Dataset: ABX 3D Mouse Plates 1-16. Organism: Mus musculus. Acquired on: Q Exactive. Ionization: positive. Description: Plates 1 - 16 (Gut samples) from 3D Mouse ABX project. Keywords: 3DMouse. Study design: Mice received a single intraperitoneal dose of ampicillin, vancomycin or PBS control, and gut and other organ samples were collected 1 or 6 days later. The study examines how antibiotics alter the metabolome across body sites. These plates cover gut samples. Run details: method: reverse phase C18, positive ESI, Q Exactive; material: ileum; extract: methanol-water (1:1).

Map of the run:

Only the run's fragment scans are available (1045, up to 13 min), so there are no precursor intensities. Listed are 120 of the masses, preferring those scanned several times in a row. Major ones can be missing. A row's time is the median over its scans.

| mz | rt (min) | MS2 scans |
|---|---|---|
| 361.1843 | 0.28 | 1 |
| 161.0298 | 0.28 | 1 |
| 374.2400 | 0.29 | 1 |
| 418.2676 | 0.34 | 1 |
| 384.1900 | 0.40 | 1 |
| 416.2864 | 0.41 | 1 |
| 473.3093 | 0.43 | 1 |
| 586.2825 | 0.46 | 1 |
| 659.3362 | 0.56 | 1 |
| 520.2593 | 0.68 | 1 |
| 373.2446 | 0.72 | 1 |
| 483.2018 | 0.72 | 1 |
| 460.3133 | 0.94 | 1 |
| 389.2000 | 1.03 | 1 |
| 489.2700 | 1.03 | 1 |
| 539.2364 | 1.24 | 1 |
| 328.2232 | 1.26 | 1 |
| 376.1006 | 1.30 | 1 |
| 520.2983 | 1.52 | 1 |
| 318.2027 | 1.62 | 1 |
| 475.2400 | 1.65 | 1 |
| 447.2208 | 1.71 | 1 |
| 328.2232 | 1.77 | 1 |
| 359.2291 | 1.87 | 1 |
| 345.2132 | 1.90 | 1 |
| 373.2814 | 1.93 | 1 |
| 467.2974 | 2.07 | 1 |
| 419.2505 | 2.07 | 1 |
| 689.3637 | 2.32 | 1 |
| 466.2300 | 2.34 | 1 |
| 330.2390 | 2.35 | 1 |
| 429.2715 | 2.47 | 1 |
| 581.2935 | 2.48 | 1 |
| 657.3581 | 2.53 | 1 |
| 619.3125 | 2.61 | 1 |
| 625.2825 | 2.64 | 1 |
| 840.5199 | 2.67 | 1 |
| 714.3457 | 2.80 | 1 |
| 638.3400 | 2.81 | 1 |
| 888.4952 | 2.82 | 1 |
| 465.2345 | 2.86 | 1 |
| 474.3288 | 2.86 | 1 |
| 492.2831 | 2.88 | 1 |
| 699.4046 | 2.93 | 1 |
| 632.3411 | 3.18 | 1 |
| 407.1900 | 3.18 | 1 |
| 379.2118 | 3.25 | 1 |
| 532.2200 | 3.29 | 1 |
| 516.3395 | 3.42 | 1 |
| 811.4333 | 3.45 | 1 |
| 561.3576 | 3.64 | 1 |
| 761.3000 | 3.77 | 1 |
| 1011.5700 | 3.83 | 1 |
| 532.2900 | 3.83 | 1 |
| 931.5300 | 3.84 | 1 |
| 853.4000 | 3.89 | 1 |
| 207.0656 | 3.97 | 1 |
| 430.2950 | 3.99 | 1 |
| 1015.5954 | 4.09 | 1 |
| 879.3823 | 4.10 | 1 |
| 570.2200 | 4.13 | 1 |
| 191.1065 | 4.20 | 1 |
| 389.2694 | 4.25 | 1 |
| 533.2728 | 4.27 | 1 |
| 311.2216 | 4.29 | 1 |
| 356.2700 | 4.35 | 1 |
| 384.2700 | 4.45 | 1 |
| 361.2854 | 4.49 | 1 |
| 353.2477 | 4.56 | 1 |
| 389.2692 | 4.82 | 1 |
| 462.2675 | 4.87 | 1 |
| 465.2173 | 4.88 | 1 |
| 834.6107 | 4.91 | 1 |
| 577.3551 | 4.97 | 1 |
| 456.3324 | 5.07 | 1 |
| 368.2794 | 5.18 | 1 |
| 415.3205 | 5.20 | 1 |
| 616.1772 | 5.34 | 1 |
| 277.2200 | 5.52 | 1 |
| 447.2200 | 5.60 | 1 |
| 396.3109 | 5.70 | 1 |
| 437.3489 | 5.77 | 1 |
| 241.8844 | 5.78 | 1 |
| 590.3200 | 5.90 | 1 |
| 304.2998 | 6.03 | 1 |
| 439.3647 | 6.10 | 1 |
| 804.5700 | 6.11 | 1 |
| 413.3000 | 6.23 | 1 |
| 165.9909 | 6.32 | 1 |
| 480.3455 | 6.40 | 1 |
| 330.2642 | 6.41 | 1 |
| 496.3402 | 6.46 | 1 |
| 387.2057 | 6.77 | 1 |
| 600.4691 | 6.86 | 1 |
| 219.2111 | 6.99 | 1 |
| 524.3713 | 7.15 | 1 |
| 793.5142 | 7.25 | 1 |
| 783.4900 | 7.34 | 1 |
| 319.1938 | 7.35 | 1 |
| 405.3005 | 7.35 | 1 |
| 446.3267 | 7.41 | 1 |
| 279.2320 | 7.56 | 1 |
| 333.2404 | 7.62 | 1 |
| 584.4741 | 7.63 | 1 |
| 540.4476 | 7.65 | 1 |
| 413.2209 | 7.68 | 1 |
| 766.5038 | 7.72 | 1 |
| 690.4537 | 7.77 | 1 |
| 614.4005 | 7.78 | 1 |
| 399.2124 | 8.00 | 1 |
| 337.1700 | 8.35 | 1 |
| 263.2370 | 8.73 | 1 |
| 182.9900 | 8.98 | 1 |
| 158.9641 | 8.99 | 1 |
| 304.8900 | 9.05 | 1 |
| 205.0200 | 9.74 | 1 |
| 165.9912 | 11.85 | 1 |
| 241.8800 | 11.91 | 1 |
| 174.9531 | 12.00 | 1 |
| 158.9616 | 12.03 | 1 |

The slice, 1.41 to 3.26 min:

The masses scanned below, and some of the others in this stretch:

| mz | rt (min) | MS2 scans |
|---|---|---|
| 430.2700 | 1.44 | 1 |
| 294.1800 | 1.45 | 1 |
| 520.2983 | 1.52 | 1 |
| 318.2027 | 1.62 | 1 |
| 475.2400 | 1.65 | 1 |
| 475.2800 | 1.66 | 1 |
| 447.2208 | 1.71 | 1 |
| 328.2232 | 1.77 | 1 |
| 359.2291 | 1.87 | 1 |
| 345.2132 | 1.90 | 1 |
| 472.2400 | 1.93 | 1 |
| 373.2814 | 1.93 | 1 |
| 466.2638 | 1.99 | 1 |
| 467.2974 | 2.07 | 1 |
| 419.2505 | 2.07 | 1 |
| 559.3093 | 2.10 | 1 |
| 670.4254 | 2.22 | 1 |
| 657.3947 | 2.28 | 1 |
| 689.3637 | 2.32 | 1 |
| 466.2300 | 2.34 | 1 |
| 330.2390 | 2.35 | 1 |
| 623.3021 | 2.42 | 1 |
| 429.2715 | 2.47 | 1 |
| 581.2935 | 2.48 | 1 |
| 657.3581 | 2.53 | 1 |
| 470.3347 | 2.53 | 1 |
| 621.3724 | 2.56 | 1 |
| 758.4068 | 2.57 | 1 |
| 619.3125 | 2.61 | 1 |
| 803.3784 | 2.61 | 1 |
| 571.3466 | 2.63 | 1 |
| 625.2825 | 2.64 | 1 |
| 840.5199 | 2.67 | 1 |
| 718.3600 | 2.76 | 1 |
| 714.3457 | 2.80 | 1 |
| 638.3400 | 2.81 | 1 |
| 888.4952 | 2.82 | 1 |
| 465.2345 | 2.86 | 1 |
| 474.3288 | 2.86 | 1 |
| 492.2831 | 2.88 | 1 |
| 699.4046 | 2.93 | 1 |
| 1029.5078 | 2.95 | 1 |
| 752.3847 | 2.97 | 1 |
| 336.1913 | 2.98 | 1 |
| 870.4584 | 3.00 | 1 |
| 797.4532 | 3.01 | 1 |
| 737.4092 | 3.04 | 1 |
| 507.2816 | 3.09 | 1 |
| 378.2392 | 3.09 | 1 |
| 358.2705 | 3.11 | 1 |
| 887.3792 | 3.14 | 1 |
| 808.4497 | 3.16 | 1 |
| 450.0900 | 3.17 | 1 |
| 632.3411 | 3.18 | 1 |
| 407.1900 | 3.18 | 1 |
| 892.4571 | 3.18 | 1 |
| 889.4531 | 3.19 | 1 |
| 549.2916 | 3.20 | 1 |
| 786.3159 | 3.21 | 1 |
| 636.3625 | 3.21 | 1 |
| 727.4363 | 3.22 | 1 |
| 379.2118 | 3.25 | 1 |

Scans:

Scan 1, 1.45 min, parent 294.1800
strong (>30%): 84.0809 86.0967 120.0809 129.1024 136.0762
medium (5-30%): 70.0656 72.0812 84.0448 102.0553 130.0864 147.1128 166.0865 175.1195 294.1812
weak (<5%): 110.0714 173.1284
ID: Ion C15H24N3O3+, likely [M+H]+ of C15H23N3O3; structure open. Confidence 0.75.
Annotated peaks: 294.1812: C15H24N3O3+ precursor | 173.1284: C8H17N2O2+ | 166.0865: C9H12NO2+ | 147.1128: C6H15N2O2+ | 136.0762: C8H10NO+ | 130.0864: C6H12NO2+ | 120.0809: C8H10N+ | 110.0714: C5H8N3+ | 102.0553: C4H8NO2+ | 86.0967: C5H12N+ | 84.0809: C5H10N+ | 84.0448: C4H6NO+ | 72.0812: C4H10N+ | 70.0656: C4H8N+

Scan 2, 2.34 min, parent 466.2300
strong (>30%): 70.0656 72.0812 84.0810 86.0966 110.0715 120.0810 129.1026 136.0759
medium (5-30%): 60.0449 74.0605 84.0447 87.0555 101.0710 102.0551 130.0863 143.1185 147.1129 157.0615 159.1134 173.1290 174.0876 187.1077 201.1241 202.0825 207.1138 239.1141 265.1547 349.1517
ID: Best ion formula, uncertain: C21H32N5O7+. This ion alone may not settle the call. Confidence 0.56.
Annotated peaks: 349.1517: C16H21N4O5+ | 265.1547: C14H21N2O3+ | 239.1141: C10H15N4O3+ | 207.1138: C11H15N2O2+ | 202.0825: C7H12N3O4+ | 201.1241: C9H17N2O3+ | 187.1077: C8H15N2O3+ | 174.0876: C6H12N3O3+ | 173.1290: C8H17N2O2+ | 159.1134: C7H15N2O2+ | 157.0615: C6H9N2O3+ | 147.1129: C6H15N2O2+ | 143.1185: C7H15N2O+ | 136.0759: C8H10NO+ | 130.0863: C6H12NO2+ | 120.0810: C8H10N+ | 110.0715: C5H8N3+ | 102.0551: C4H8NO2+ | 101.0710: C4H9N2O+ | 87.0555: C3H7N2O+ | 86.0966: C5H12N+ | 84.0810: C5H10N+ | 84.0447: C4H6NO+ | 74.0605: C3H8NO+ | 72.0812: C4H10N+ | 70.0656: C4H8N+ | 60.0449: C2H6NO+

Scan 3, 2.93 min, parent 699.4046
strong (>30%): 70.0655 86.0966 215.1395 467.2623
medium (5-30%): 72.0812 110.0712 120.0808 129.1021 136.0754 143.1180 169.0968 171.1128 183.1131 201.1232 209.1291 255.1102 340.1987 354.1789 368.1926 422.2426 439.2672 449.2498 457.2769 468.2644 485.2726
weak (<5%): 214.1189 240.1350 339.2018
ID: Low-mass fragments fit 171.1128 C8H15N2O2+, 143.1180 C7H15N2O+, 120.0808 C8H10N+, 110.0712 C5H8N3+, 86.0966 C5H12N+, 72.0812 C4H10N+, 70.0655 C4H8N+. Formula: undetermined. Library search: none.

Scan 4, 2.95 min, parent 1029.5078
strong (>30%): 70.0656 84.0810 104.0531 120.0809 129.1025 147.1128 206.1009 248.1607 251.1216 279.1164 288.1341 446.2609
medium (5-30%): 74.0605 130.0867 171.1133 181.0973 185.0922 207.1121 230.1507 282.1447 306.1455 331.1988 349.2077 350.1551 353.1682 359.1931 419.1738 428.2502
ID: Best ion formula, uncertain: C48H73N10O13S+. Confidence 0.72.
Candidates for C48H72N10O13S [M+H]+, with the chance of each: CSCCC(N)C(=O)NC(Cc1ccccc1)C(=O)NC(C)C(=O)NC(CO)C(=O)NC(Cc1ccccc1)C(=O)N1CCCC1C(=O)NC(C(=O)NC(C(=O)NC(CCCCN)C(=O)O)C(C)O)C(C)O (in silico) (0.12) | other (0.88)
Annotated peaks: 282.1447: C13H20N3O4+ | 248.1607: C10H22N3O4+ | 230.1507: C10H20N3O3+ | 171.1133: C8H15N2O2+ | 147.1128: C6H15N2O2+ | 130.0867: C6H12NO2+ | 120.0809: C8H10N+ | 104.0531: C4H10NS+ | 84.0810: C5H10N+ | 74.0605: C3H8NO+ | 70.0656: C4H8N+

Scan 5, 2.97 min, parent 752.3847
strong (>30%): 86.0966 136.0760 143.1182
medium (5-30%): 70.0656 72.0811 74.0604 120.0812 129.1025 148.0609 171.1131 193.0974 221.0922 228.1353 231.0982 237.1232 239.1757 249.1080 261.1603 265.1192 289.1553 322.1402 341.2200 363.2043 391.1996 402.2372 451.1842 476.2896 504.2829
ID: Low-mass fragments fit 171.1131 C8H15N2O2+, 148.0609 C5H10NO4+, 143.1182 C7H15N2O+, 136.0760 C8H10NO+, 120.0812 C8H10N+, 86.0966 C5H12N+, 74.0604 C3H8NO+, 72.0811 C4H10N+, 70.0656 C4H8N+. Formula: undetermined. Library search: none.

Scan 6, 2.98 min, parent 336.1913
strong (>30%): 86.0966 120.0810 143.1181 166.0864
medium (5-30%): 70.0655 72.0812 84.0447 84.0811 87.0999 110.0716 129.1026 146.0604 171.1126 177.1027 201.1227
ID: Ion C17H26N3O4+, likely [M+H]+ of C17H25N3O4; structure open. Confidence 0.95.
Candidates for C17H25N3O4 [M+H]+, with the chance of each: Gly-Ile-Phe, CCC(C)C(NC(=O)CN)C(=O)NC(Cc1ccccc1)C(=O)O (0.22) | Gly-Leu-Phe, CC(C)CC(NC(=O)CN)C(=O)NC(Cc1ccccc1)C(=O)O (0.19) | other (0.59)
Annotated peaks: 177.1027: C10H13N2O+ | 171.1126: C8H15N2O2+ | 166.0864: C9H12NO2+ | 146.0604: C9H8NO+ | 143.1181: C7H15N2O+ | 120.0810: C8H10N+ | 110.0716: C5H8N3+ | 86.0966: C5H12N+ | 84.0811: C5H10N+ | 84.0447: C4H6NO+ | 72.0812: C4H10N+ | 70.0655: C4H8N+

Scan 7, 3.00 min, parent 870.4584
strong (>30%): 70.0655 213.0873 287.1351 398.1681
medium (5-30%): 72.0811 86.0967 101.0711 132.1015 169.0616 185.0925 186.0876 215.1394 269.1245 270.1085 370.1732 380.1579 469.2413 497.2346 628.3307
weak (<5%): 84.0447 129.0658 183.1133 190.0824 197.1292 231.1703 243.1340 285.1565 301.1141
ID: Ion C38H64N9O14+, likely [M+H]+ of C38H63N9O14; structure open. Confidence 0.75. Class: Polypeptides.
Annotated peaks: 285.1565: C12H21N4O4+ | 270.1085: C11H16N3O5+ | 243.1340: C11H19N2O4+ | 231.1703: C11H23N2O3+ | 215.1394: C10H19N2O3+ | 213.0873: C9H13N2O4+ | 197.1292: C10H17N2O2+ | 190.0824: C6H12N3O4+ | 186.0876: C7H12N3O3+ | 185.0925: C8H13N2O3+ | 183.1133: C9H15N2O2+ | 169.0616: C7H9N2O3+ | 132.1015: C6H14NO2+ | 129.0658: C5H9N2O2+ | 101.0711: C4H9N2O+ | 86.0967: C5H12N+ | 84.0447: C4H6NO+ | 72.0811: C4H10N+ | 70.0655: C4H8N+

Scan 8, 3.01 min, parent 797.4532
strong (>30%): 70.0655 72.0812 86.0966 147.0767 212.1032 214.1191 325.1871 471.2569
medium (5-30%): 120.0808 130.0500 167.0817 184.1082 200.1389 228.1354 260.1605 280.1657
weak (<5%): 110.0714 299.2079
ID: Ion C35H61N10O11+, likely [M+H]+ of C35H60N10O11; structure open. Confidence 0.77. Class: Polypeptides.
Annotated peaks: 299.2079: C14H27N4O3+ | 280.1657: C14H22N3O3+ | 260.1605: C11H22N3O4+ | 228.1354: C10H18N3O3+ | 214.1191: C9H16N3O3+ | 212.1032: C9H14N3O3+ | 200.1389: C9H18N3O2+ | 184.1082: C8H14N3O2+ | 167.0817: C8H11N2O2+ | 147.0767: C5H11N2O3+ | 130.0500: C5H8NO3+ | 120.0808: C8H10N+ | 110.0714: C5H8N3+ | 86.0966: C5H12N+ | 72.0812: C4H10N+ | 70.0655: C4H8N+

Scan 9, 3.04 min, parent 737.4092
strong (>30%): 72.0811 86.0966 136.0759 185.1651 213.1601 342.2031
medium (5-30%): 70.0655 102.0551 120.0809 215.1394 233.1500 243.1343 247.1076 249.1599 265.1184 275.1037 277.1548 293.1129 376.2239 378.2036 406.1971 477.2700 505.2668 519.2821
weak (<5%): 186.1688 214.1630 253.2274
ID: Ion C35H57N6O11+, likely [M+H]+ of C35H56N6O11; structure open. Confidence 0.82.
Annotated peaks: 406.1971: C20H28N3O6+ | 378.2036: C19H28N3O5+ | 376.2239: C20H30N3O4+ | 342.2031: C16H28N3O5+ | 293.1129: C14H17N2O5+ | 277.1548: C15H21N2O3+ | 265.1184: C13H17N2O4+ | 253.2274: C15H29N2O+ | 249.1599: C14H21N2O2+ | 247.1076: C13H15N2O3+ | 243.1343: C11H19N2O4+ | 233.1500: C10H21N2O4+ | 215.1394: C10H19N2O3+ | 213.1601: C11H21N2O2+ | 185.1651: C10H21N2O+ | 136.0759: C8H10NO+ | 120.0809: C8H10N+ | 102.0551: C4H8NO2+ | 86.0966: C5H12N+ | 72.0811: C4H10N+ | 70.0655: C4H8N+

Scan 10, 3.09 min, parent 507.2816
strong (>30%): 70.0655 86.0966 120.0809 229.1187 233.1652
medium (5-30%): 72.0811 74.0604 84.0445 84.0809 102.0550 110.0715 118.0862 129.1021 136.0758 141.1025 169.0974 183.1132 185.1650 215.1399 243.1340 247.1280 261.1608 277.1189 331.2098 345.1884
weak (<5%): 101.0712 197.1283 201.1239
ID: Best ion formula, uncertain: C23H40N4NaO7+. This ion alone may not settle the call. Confidence 0.85.
Annotated peaks: 345.1884: C15H30NaO7+ | 277.1189: C14H17N2O4+ | 261.1608: C15H21N2O2+ | 243.1340: C11H19N2O4+ | 233.1652: C14H21N2O+ | 229.1187: C10H17N2O4+ | 215.1399: C10H19N2O3+ | 201.1239: C9H17N2O3+ | 197.1283: C10H17N2O2+ | 185.1650: C10H21N2O+ | 183.1132: C9H15N2O2+ | 169.0974: C8H13N2O2+ | 141.1025: C7H13N2O+ | 136.0758: C8H10NO+ | 120.0809: C8H10N+ | 118.0862: C5H12NO2+ | 110.0715: C5H8N3+ | 102.0550: C4H8NO2+ | 101.0712: C4H9N2O+ | 86.0966: C5H12N+ | 84.0809: C5H10N+ | 84.0445: C4H6NO+ | 74.0604: C3H8NO+ | 72.0811: C4H10N+ | 70.0655: C4H8N+

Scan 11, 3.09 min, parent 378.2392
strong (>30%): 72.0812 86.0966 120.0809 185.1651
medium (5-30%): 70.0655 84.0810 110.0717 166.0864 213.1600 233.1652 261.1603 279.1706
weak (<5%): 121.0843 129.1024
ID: Ion C20H32N3O4+, likely [M+H]+ of C20H31N3O4; structure open. Confidence 0.99. Class: Polypeptides.
Candidates for C20H31N3O4 [M+H]+, with the chance of each: Val-Leu-Phe, CC(C)CC(NC(=O)C(N)C(C)C)C(=O)NC(Cc1ccccc1)C(=O)O (0.19) | Val-Ile-Phe, CCC(C)C(NC(=O)C(N)C(C)C)C(=O)NC(Cc1ccccc1)C(=O)O (0.08) | other (0.73)
Annotated peaks: 279.1706: C15H23N2O3+ (loss of C5H9NO) | 261.1603: C15H21N2O2+ | 233.1652: C14H21N2O+ | 213.1600: C11H21N2O2+ | 185.1651: C10H21N2O+ | 166.0864: C9H12NO2+ | 120.0809: C8H10N+ | 110.0717: C5H8N3+ | 86.0966: C5H12N+ | 84.0810: C5H10N+ | 72.0812: C4H10N+ | 70.0655: C4H8N+

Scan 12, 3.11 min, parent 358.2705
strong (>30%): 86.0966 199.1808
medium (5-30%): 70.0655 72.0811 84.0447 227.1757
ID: Ion C18H36N3O4+, likely [M+H]+ of C18H35N3O4; structure open. Confidence 0.97.
Candidates for C18H35N3O4 [M+H]+, with the chance of each: Leu-leu-leu, CC(C)CC(N)C(=O)NC(CC(C)C)C(=O)NC(CC(C)C)C(=O)O (0.15) | Ile-Ile-Ile, CCC(C)C(N)C(=O)NC(C(=O)NC(C(=O)O)C(C)CC)C(C)CC (0.04) | other (0.81)
Annotated peaks: 227.1757: C12H23N2O2+ | 199.1808: C11H23N2O+ | 86.0966: C5H12N+ | 84.0447: C4H6NO+ | 72.0811: C4H10N+ | 70.0655: C4H8N+

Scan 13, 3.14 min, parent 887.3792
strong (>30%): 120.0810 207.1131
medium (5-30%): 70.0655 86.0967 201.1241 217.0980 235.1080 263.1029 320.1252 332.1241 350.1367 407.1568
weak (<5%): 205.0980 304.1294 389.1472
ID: Best ion formula, uncertain: C40H55N8O15+. Confidence 0.89.
Annotated peaks: 350.1367: C17H16N7O2+ | 332.1241: C16H18N3O5+ | 304.1294: C15H18N3O4+ | 263.1029: C13H15N2O4+ | 235.1080: C12H15N2O3+ | 217.0980: C12H13N2O2+ | 207.1131: C11H15N2O2+ | 205.0980: C11H13N2O2+ | 201.1241: C9H17N2O3+ | 120.0810: C8H10N+ | 86.0967: C5H12N+ | 70.0655: C4H8N+

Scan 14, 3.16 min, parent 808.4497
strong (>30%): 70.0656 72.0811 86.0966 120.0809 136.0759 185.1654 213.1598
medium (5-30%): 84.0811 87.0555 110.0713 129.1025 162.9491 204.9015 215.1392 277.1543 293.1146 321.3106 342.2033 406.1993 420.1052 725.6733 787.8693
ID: Low-mass fragments fit 136.0759 C8H10NO+, 120.0809 C8H10N+, 110.0713 C5H8N3+, 87.0555 C3H7N2O+, 86.0966 C5H12N+, 84.0811 C5H10N+, 72.0811 C4H10N+, 70.0656 C4H8N+. Formula: undetermined. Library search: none.

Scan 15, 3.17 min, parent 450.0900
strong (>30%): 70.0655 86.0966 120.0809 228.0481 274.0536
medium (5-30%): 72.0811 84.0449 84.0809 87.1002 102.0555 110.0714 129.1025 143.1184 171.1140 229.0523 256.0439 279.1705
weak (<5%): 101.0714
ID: Low-mass fragments fit 143.1184 C7H15N2O+, 120.0809 C8H10N+, 110.0714 C5H8N3+, 102.0555 C4H8NO2+, 86.0966 C5H12N+, 84.0809 C5H10N+, 84.0449 C4H6NO+, 72.0811 C4H10N+, 70.0655 C4H8N+. Ranked ion formulas (unconfirmed): C18H20N5O5S2+ 0.36. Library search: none.

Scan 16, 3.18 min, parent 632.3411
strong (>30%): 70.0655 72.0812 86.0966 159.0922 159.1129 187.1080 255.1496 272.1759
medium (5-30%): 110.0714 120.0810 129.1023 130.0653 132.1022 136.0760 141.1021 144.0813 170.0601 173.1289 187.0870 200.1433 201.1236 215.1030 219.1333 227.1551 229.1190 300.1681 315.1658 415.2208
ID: [M+H]+ of C30H45N7O8; a weak lead is CCC(C)C(NC(=O)C(CC(C)C)NC(=O)C(Cc1c[nH]c2ccccc12)NC(=O)C(N)CO)C(=O)NC(CC(N)=O)C(=O)O or something close to it. Confidence 0.51.
Annotated peaks: 272.1759: C16H22N3O+ | 255.1496: C16H19N2O+ | 229.1190: C10H17N2O4+ | 227.1551: C15H19N2+ | 215.1030: C9H15N2O4+ | 201.1236: C9H17N2O3+ | 200.1433: C14H18N+ | 187.1080: C8H15N2O3+ | 187.0870: C11H11N2O+ | 173.1289: C8H17N2O2+ | 170.0601: C11H8NO+ | 159.1129: C7H15N2O2+ | 159.0922: C10H11N2+ | 144.0813: C10H10N+ | 141.1021: C7H13N2O+ | 136.0760: C8H10NO+ | 132.1022: C6H14NO2+ | 130.0653: C9H8N+ | 120.0810: C8H10N+ | 110.0714: C5H8N3+ | 86.0966: C5H12N+ | 72.0812: C4H10N+ | 70.0655: C4H8N+

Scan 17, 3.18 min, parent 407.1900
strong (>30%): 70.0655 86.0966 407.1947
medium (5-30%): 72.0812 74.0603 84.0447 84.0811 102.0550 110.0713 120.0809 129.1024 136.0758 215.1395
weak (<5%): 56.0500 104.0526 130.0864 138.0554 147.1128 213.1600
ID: Low-mass fragments fit 136.0758 C8H10NO+, 120.0809 C8H10N+, 110.0713 C5H8N3+, 102.0550 C4H8NO2+, 86.0966 C5H12N+, 84.0811 C5H10N+, 84.0447 C4H6NO+, 74.0603 C3H8NO+, 72.0812 C4H10N+, 70.0655 C4H8N+. Formula: undetermined. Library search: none.

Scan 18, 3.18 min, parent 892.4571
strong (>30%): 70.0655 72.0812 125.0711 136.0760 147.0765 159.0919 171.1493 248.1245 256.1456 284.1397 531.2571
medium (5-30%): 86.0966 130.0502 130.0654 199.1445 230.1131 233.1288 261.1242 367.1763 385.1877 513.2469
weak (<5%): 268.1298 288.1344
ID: [M+H]+ of C44H61N9O11; probably CC(C)C(N)C(=O)NC(C(=O)NC(Cc1ccc(O)cc1)C(=O)N1CCCC1C(=O)NC(Cc1c[nH]c2ccccc12)C(=O)NC(C(=O)NC(CCC(N)=O)C(=O)O)C(C)O)C(C)C or a near isomer. Confidence 0.77. Class: Polypeptides.
Annotated peaks: 288.1344: C15H18N3O3+ | 284.1397: C16H18N3O2+ | 268.1298: C12H18N3O4+ | 261.1242: C14H17N2O3+ | 256.1456: C15H18N3O+ | 248.1245: C9H18N3O5+ | 233.1288: C13H17N2O2+ | 230.1131: C9H16N3O4+ | 199.1445: C10H19N2O2+ | 171.1493: C9H19N2O+ | 159.0919: C10H11N2+ | 147.0765: C5H11N2O3+ | 136.0760: C8H10NO+ | 130.0654: C9H8N+ | 130.0502: C5H8NO3+ | 125.0711: C6H9N2O+ | 86.0966: C5H12N+ | 72.0812: C4H10N+ | 70.0655: C4H8N+

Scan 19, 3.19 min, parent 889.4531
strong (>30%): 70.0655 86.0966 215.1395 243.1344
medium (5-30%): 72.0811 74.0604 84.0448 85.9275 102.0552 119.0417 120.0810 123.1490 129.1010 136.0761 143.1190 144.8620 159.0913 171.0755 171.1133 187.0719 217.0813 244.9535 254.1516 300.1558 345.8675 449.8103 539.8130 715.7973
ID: Best ion formula, uncertain: C38H65N8O16+. Confidence 0.71.
Annotated peaks: 300.1558: C13H22N3O5+ | 243.1344: C11H19N2O4+ | 215.1395: C10H19N2O3+ | 187.0719: C7H11N2O4+ | 171.1133: C8H15N2O2+ | 159.0913: C10H11N2+ | 143.1190: C7H15N2O+ | 136.0761: C8H10NO+ | 120.0810: C8H10N+ | 102.0552: C4H8NO2+ | 86.0966: C5H12N+ | 84.0448: C4H6NO+ | 74.0604: C3H8NO+ | 72.0811: C4H10N+ | 70.0655: C4H8N+

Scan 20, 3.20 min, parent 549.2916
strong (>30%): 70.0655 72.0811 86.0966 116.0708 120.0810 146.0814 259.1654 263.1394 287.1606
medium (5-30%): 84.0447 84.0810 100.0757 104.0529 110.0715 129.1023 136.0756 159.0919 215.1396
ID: Best ion formula, uncertain: C27H41N4O8+. Confidence 0.72.
Annotated peaks: 287.1606: C13H23N2O5+ | 263.1394: C14H19N2O3+ | 259.1654: C12H23N2O4+ | 215.1396: C10H19N2O3+ | 159.0919: C10H11N2+ | 146.0814: C6H12NO3+ | 136.0756: C8H10NO+ | 120.0810: C8H10N+ | 116.0708: C5H10NO2+ | 110.0715: C5H8N3+ | 100.0757: C5H10NO+ | 86.0966: C5H12N+ | 84.0810: C5H10N+ | 84.0447: C4H6NO+ | 72.0811: C4H10N+ | 70.0655: C4H8N+

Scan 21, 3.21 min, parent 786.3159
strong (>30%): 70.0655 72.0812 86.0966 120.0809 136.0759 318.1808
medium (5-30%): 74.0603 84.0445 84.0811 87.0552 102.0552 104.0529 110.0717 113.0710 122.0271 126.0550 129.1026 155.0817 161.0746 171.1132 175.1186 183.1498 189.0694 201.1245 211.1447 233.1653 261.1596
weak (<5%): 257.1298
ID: Low-mass fragments fit 171.1132 C8H15N2O2+, 155.0817 C7H11N2O2+, 136.0759 C8H10NO+, 126.0550 C6H8NO2+, 120.0809 C8H10N+, 113.0710 C5H9N2O+, 110.0717 C5H8N3+, 102.0552 C4H8NO2+, 87.0552 C3H7N2O+, 86.0966 C5H12N+, 84.0811 C5H10N+, 84.0445 C4H6NO+, 74.0603 C3H8NO+, 72.0812 C4H10N+, 70.0655 C4H8N+. Formula: undetermined. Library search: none.

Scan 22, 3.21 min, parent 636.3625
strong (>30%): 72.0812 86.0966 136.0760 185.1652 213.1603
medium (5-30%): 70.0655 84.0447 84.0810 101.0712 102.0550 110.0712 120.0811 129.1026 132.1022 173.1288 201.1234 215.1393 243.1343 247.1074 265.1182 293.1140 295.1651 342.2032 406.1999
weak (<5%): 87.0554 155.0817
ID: Ion C31H50N5O9+, likely [M+H]+ of C31H49N5O9; structure open. Confidence 0.82.
Annotated peaks: 342.2032: C16H28N3O5+ | 295.1651: C15H23N2O4+ | 293.1140: C14H17N2O5+ | 265.1182: C13H17N2O4+ | 247.1074: C13H15N2O3+ | 243.1343: C11H19N2O4+ | 215.1393: C10H19N2O3+ | 213.1603: C11H21N2O2+ | 201.1234: C9H17N2O3+ | 185.1652: C10H21N2O+ | 173.1288: C8H17N2O2+ | 155.0817: C7H11N2O2+ | 136.0760: C8H10NO+ | 132.1022: C6H14NO2+ | 120.0811: C8H10N+ | 110.0712: C5H8N3+ | 102.0550: C4H8NO2+ | 101.0712: C4H9N2O+ | 87.0554: C3H7N2O+ | 86.0966: C5H12N+ | 84.0810: C5H10N+ | 84.0447: C4H6NO+ | 72.0812: C4H10N+ | 70.0655: C4H8N+

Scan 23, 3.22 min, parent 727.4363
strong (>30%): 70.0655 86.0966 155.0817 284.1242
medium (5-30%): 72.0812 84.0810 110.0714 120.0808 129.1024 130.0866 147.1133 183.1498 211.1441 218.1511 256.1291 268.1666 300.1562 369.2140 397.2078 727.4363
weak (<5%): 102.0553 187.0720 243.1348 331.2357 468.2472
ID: Low-mass fragments fit 155.0817 C7H11N2O2+, 147.1133 C6H15N2O2+, 130.0866 C6H12NO2+, 120.0808 C8H10N+, 110.0714 C5H8N3+, 86.0966 C5H12N+, 84.0810 C5H10N+, 72.0812 C4H10N+, 70.0655 C4H8N+. Formula: undetermined. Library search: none.

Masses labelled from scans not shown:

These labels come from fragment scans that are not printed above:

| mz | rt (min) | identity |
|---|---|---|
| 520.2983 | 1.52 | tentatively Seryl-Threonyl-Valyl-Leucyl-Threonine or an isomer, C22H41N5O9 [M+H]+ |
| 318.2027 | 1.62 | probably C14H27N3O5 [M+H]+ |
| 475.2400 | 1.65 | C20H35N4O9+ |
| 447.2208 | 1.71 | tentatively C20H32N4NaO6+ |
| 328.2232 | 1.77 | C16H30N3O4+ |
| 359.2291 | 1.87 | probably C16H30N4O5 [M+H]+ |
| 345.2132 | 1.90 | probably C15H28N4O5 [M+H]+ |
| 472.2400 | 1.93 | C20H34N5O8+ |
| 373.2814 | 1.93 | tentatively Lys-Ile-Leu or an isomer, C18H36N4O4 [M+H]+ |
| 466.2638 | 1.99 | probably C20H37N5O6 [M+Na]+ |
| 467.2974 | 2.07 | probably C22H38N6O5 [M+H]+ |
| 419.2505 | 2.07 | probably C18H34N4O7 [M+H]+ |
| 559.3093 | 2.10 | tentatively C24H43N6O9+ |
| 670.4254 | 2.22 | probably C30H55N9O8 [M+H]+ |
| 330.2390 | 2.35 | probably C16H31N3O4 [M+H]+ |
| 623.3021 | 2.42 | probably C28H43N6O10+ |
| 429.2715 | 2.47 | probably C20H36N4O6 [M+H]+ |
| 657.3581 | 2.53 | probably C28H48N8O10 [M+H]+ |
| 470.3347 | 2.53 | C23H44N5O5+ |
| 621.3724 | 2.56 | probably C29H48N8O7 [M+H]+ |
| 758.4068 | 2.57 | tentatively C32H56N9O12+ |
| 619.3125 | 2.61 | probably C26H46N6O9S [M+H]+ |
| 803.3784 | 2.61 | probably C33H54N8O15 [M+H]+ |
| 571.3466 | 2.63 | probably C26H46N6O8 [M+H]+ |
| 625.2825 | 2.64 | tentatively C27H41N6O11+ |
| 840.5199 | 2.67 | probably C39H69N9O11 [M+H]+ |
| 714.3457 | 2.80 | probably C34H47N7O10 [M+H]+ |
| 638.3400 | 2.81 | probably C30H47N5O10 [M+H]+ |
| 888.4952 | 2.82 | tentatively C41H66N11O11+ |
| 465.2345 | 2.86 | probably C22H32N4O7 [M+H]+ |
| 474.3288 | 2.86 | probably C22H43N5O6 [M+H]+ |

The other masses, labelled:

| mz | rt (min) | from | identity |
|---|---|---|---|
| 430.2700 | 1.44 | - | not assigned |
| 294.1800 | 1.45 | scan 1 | probably C15H23N3O3 [M+H]+ |
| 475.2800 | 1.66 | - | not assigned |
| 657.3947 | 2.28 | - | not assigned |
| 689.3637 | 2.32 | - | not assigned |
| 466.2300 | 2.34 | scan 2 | tentatively C21H32N5O7+ |
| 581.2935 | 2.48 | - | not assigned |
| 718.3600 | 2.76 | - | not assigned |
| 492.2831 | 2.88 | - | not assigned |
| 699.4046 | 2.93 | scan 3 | not assigned |
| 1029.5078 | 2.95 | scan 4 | tentatively C48H73N10O13S+ |
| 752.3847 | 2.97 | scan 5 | not assigned |
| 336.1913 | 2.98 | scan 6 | probably C17H25N3O4 [M+H]+ |
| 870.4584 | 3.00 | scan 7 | probably C38H63N9O14 [M+H]+ |
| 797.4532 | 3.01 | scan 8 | probably C35H60N10O11 [M+H]+ |
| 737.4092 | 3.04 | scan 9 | probably C35H56N6O11 [M+H]+ |
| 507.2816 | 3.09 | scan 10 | tentatively C23H40N4NaO7+ |
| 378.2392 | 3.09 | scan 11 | probably C20H31N3O4 [M+H]+ |
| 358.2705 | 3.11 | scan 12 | probably C18H35N3O4 [M+H]+ |
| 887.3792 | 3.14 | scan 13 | tentatively C40H55N8O15+ |
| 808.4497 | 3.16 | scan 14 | not assigned |
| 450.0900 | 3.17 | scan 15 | not assigned |
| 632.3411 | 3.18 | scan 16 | tentatively CCC(C)C(NC(=O)C(CC(C)C)NC(=O)C(Cc1c[nH]c2ccccc12)NC(=O)C(N)CO)C(=O)NC(CC(N)=O)C(=O)O or an isomer, C30H45N7O8 [M+H]+ |
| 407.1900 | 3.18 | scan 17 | not assigned |
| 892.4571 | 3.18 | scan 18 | likely CC(C)C(N)C(=O)NC(C(=O)NC(Cc1ccc(O)cc1)C(=O)N1CCCC1C(=O)NC(Cc1c[nH]c2ccccc12)C(=O)NC(C(=O)NC(CCC(N)=O)C(=O)O)C(C)O)C(C)C or an isomer, C44H61N9O11 [M+H]+ |
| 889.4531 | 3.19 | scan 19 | tentatively C38H65N8O16+ |
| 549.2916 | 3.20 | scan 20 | tentatively C27H41N4O8+ |
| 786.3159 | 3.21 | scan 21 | not assigned |
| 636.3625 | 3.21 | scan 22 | probably C31H49N5O9 [M+H]+ |
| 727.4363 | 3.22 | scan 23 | not assigned |
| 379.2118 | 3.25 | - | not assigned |